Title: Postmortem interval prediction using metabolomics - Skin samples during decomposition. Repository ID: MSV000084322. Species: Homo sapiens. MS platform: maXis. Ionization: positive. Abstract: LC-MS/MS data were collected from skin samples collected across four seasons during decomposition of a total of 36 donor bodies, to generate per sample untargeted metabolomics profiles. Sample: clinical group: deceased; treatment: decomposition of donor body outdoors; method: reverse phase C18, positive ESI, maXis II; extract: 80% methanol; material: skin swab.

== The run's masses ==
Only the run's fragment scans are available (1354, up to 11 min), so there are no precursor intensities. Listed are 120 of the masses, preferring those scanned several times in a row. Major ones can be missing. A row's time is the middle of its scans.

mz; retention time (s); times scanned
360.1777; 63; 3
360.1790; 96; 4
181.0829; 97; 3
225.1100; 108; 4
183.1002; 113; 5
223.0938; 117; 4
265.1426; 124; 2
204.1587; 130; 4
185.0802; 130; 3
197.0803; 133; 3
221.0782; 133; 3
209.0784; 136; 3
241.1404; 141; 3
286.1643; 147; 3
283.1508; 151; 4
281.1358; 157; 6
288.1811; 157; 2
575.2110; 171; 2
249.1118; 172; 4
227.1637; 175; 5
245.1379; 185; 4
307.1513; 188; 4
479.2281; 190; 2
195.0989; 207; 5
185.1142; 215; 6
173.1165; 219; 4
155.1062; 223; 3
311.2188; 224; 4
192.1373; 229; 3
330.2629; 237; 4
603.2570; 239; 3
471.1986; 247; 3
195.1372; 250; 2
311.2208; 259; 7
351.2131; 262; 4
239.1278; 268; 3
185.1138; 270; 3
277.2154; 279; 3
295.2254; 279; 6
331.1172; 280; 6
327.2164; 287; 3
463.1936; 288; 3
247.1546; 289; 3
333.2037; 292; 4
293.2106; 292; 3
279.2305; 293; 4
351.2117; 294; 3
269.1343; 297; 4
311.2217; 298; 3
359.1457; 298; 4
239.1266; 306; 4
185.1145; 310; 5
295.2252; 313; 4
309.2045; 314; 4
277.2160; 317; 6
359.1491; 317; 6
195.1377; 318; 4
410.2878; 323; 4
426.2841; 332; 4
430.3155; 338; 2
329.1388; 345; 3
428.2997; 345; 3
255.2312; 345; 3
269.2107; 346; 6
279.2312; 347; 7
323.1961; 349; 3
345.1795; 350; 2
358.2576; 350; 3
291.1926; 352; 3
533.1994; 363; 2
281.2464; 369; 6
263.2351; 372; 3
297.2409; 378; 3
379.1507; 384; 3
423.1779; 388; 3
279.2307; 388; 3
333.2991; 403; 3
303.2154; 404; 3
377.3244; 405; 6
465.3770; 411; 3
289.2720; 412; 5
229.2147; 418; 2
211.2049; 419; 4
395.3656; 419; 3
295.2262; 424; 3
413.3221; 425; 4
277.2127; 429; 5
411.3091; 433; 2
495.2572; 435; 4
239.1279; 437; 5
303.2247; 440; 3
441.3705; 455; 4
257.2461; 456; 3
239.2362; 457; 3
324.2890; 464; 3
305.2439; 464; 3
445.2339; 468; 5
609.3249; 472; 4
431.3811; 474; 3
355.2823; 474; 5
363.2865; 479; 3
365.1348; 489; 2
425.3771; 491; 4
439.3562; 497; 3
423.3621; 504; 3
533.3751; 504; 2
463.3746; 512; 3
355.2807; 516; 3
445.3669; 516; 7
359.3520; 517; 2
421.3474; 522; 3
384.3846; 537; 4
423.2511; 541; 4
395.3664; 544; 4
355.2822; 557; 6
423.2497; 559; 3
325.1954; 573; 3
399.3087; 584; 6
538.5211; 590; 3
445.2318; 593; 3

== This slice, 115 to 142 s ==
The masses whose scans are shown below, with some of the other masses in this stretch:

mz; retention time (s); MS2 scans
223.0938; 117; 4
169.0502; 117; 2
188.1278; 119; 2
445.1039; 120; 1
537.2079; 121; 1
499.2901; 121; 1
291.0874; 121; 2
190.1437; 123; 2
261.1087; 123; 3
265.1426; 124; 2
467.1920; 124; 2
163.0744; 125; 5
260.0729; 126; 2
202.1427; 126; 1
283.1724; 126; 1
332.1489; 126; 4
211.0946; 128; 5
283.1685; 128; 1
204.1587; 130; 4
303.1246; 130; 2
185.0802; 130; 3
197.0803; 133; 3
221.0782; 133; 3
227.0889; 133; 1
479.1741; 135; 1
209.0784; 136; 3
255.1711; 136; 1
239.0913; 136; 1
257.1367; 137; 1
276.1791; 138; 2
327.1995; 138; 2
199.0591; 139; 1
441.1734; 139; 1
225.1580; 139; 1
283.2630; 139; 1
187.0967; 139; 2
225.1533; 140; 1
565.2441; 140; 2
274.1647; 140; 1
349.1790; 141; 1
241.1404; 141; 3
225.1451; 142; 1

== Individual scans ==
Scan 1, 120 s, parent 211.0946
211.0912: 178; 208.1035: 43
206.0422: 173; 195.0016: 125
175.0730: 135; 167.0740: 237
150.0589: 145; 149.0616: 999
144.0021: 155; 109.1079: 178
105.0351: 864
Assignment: Likely 2-(2-Hydroxyethoxy)ethyl benzoate, O=C(OCCOCCO)c1ccccc1 (C11H14O4, [M+H]+). Class: Benzene and substituted derivatives. This scan alone may not settle the call.
Structure candidates for C11H14O4 [M+H]+, most likely first:
- 0.76 2-(2-Hydroxyethoxy)ethyl benzoate, O=C(OCCOCCO)c1ccccc1
- 0.24 other
Annotated peaks:
- m/z 105.0351 C7H5O+ benzoyl
- m/z 149.0616 C9H9O2+ (*CCOC(=O)c1ccccc1)

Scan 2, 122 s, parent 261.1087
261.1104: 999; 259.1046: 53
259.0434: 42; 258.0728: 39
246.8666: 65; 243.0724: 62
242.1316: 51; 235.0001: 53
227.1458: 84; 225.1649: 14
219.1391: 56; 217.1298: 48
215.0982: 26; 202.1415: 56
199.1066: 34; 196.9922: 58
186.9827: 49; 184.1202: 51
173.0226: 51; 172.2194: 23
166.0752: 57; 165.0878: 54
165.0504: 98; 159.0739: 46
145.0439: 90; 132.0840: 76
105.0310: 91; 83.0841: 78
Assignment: Composition C13H18NaO4+; not identified further. Another ion of the same compound would help confirm this.

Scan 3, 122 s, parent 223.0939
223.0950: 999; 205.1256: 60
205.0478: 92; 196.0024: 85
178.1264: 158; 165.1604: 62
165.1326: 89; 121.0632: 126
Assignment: Tentative composition C10H16NaO4+. Another ion of the same compound would help confirm this.

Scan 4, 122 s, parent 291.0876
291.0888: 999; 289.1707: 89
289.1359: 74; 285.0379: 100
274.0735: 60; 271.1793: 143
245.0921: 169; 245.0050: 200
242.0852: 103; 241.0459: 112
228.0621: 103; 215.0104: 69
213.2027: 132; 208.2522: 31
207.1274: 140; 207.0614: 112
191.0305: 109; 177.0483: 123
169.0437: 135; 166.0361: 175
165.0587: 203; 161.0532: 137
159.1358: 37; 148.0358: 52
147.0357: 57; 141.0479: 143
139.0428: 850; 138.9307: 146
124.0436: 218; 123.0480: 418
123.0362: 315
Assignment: Tentative composition C15H15O6+. Some main peaks are unassigned, so the spectrum may be mixed.

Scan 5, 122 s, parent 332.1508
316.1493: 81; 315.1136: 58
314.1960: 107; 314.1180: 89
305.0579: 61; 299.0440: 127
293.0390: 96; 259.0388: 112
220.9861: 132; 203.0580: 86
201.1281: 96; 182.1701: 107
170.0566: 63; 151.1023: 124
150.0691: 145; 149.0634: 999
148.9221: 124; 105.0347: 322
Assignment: Composition C18H22NO5+; not identified further. This scan alone may not settle the call. Some main peaks are unassigned, so the spectrum may be mixed.

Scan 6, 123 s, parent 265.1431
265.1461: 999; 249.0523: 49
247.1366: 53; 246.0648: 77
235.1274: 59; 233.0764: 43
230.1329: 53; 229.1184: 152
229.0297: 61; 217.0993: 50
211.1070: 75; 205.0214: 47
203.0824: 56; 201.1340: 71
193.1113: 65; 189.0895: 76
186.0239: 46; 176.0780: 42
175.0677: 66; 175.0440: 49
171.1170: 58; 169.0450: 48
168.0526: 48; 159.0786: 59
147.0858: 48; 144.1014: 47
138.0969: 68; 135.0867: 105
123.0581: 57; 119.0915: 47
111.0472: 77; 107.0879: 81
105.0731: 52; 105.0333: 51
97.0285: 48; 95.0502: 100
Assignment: Tentative composition C15H21O4+.

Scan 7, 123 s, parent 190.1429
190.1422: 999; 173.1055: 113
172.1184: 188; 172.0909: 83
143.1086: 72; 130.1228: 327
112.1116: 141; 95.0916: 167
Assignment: Tentative composition C9H20NO3+.

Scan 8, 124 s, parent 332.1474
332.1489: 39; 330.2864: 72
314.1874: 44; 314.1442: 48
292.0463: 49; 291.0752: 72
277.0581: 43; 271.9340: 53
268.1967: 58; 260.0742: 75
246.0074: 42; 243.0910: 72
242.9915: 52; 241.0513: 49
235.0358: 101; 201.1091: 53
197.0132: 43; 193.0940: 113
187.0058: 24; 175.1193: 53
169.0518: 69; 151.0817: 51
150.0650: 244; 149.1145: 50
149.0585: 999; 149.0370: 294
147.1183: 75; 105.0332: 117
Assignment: C18H22NO5+; most likely C18H18O5 as [M+NH4]+. No structure assigned. This scan alone may not settle the call.
Structure candidates for C18H18O5 [M+NH4]+, most likely first:
- 0.32 Diethylene glycol dibenzoate, O=C(OCCOCCOC(=O)c1ccccc1)c1ccccc1
- 0.68 other
Annotated peaks:
- m/z 105.0332 C7H5O+
- m/z 147.1183 C11H15+
- m/z 149.0585 C9H9O2+
- m/z 332.1489 precursor

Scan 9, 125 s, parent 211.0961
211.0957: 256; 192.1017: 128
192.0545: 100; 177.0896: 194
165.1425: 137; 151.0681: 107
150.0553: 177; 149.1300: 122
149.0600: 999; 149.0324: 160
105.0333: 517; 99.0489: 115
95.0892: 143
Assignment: Likely 2-(2-Hydroxyethoxy)ethyl benzoate, O=C(OCCOCCO)c1ccccc1 (C11H14O4, [M+H]+). Class: Benzene and substituted derivatives. This scan alone may not settle the call.
Structure candidates for C11H14O4 [M+H]+, most likely first:
- 0.77 2-(2-Hydroxyethoxy)ethyl benzoate, O=C(OCCOCCO)c1ccccc1
- 0.23 other
Annotated peaks:
- m/z 105.0333 C7H5O+ benzoyl
- m/z 149.0600 C9H9O2+ (*CCOC(=O)c1ccccc1)
- m/z 211.0957 precursor

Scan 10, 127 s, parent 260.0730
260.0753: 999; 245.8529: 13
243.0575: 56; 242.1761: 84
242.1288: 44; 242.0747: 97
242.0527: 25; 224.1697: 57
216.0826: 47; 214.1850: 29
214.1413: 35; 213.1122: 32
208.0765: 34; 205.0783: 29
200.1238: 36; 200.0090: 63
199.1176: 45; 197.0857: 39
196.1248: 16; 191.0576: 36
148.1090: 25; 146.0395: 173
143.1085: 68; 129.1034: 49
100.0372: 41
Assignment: Losses from the precursor: CO2 to 216.0826. Fragments with one fitting formula: 143.1085 C8H15O2+. No formula scored well. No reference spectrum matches.

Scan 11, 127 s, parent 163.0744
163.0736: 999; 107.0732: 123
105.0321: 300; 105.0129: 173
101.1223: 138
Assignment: Tentative composition C10H11O2+.

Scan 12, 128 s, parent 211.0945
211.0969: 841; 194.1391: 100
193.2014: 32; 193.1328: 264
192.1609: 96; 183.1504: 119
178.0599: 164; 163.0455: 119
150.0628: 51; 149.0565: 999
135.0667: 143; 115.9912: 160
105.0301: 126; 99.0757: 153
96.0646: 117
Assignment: Composition C11H15O4+; not identified further. This scan alone may not settle the call. Some main peaks are unassigned, so the spectrum may be mixed.

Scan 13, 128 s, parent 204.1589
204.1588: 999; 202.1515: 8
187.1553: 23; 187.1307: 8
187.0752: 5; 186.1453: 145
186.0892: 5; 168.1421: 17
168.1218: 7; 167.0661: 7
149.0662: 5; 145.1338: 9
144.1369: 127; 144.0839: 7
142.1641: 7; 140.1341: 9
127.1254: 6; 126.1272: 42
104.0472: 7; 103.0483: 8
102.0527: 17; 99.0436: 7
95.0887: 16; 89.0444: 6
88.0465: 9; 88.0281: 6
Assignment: Composition C10H22NO3+; not identified further. This scan alone may not settle the call.

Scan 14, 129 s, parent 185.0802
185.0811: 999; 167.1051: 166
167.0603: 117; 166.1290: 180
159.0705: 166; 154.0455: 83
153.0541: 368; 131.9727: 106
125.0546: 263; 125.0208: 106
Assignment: Tentative composition C9H13O4+.

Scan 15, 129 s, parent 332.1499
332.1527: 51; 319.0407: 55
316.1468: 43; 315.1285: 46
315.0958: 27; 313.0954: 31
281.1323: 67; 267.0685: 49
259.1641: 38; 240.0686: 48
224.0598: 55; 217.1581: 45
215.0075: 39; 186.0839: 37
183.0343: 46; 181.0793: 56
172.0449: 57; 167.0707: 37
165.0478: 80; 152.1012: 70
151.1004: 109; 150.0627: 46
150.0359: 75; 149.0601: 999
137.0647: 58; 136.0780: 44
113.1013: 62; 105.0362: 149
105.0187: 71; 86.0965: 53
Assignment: Composition C18H22NO5+; not identified further. This scan alone may not settle the call.
Annotated peaks:
- m/z 86.0965 C5H12N+
- m/z 105.0187 C3H5O4+
- m/z 149.0601 C9H9O2+
- m/z 217.1581 C15H21O+
- m/z 332.1527 precursor

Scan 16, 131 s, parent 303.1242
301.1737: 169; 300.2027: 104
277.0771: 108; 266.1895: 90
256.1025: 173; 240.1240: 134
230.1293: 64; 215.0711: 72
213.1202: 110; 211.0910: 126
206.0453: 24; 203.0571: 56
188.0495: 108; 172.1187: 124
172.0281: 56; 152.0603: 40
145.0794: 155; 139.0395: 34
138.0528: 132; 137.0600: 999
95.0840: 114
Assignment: Composition C17H19O5+; not identified further. This scan alone may not settle the call.

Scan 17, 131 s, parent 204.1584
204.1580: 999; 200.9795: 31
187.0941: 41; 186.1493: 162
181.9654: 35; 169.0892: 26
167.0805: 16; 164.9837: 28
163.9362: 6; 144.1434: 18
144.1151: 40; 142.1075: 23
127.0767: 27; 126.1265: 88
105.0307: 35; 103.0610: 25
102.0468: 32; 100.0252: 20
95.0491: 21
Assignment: Tentative composition C10H22NO3+.
Annotated peaks:
- m/z 95.0491 C6H7O+
- m/z 126.1265 C8H16N+ loss of C2H6O3
- m/z 127.0767 C7H11O2+
- m/z 186.1493 C10H20NO2+ loss of H2O
- m/z 204.1580 precursor

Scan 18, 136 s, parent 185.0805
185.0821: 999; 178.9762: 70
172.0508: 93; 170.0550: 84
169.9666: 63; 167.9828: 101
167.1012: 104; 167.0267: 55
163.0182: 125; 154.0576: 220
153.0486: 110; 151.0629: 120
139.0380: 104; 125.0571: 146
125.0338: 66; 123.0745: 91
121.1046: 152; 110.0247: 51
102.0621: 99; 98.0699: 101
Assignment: Tentative composition C9H13O4+. This scan alone may not settle the call.

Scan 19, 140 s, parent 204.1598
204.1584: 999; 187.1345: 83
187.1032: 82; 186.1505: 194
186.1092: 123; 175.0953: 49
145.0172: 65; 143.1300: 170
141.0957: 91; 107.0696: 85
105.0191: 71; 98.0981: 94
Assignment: Tentative composition C10H22NO3+.
Annotated peaks:
- m/z 98.0981 C6H12N+
- m/z 107.0696 C4H11O3+ loss of C6H11N
- m/z 186.1505 C10H20NO2+ loss of H2O
- m/z 187.1345 C10H19O3+ loss of NH3
- m/z 204.1584 precursor

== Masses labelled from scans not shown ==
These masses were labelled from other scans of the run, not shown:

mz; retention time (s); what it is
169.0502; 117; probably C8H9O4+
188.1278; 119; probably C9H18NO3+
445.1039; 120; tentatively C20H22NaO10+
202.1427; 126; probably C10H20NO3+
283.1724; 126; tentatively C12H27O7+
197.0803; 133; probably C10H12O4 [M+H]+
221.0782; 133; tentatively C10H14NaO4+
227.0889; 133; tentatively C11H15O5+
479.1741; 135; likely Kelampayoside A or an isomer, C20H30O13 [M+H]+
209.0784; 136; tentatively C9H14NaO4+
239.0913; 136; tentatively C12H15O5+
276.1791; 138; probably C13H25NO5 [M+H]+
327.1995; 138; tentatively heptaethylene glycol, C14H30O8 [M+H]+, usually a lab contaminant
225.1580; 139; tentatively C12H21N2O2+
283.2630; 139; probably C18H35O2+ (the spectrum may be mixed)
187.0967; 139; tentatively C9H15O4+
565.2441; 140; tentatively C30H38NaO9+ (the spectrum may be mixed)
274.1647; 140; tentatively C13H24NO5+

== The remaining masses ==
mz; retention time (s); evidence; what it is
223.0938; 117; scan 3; tentatively C10H16NaO4+
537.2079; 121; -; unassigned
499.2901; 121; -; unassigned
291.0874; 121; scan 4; tentatively C15H15O6+ (the spectrum may be mixed)
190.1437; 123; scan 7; tentatively C9H20NO3+
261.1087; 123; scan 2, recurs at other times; probably C13H18NaO4+ (perhaps background, or a peak's tail)
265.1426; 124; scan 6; tentatively C15H21O4+
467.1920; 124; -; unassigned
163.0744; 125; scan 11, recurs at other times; tentatively C10H11O2+ (perhaps background, or a peak's tail)
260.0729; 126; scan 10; unassigned
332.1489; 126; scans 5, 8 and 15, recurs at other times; probably C18H18O5 [M+NH4]+ (perhaps background, or a peak's tail)
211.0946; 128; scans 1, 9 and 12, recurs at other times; likely 2-(2-Hydroxyethoxy)ethyl benzoate, C11H14O4 [M+H]+, usually a lab contaminant (perhaps background, or a peak's tail)
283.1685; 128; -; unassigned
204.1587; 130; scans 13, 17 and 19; probably C10H22NO3+
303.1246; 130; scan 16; probably C17H19O5+
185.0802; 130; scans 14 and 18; tentatively C9H13O4+
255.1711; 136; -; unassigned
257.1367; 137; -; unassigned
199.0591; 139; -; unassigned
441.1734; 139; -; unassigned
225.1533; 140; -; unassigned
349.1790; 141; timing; probably [M+Na]+ of the molecule that gives 327.1995 (tentatively heptaethylene glycol), usually a lab contaminant
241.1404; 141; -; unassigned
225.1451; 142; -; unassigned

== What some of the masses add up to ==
- At 138 s, 2 masses probably come from one molecule, tentatively heptaethylene glycol (C14H30O8), usually a lab contaminant: 327.1995 [M+H]+ and 349.1790 [M+Na]+.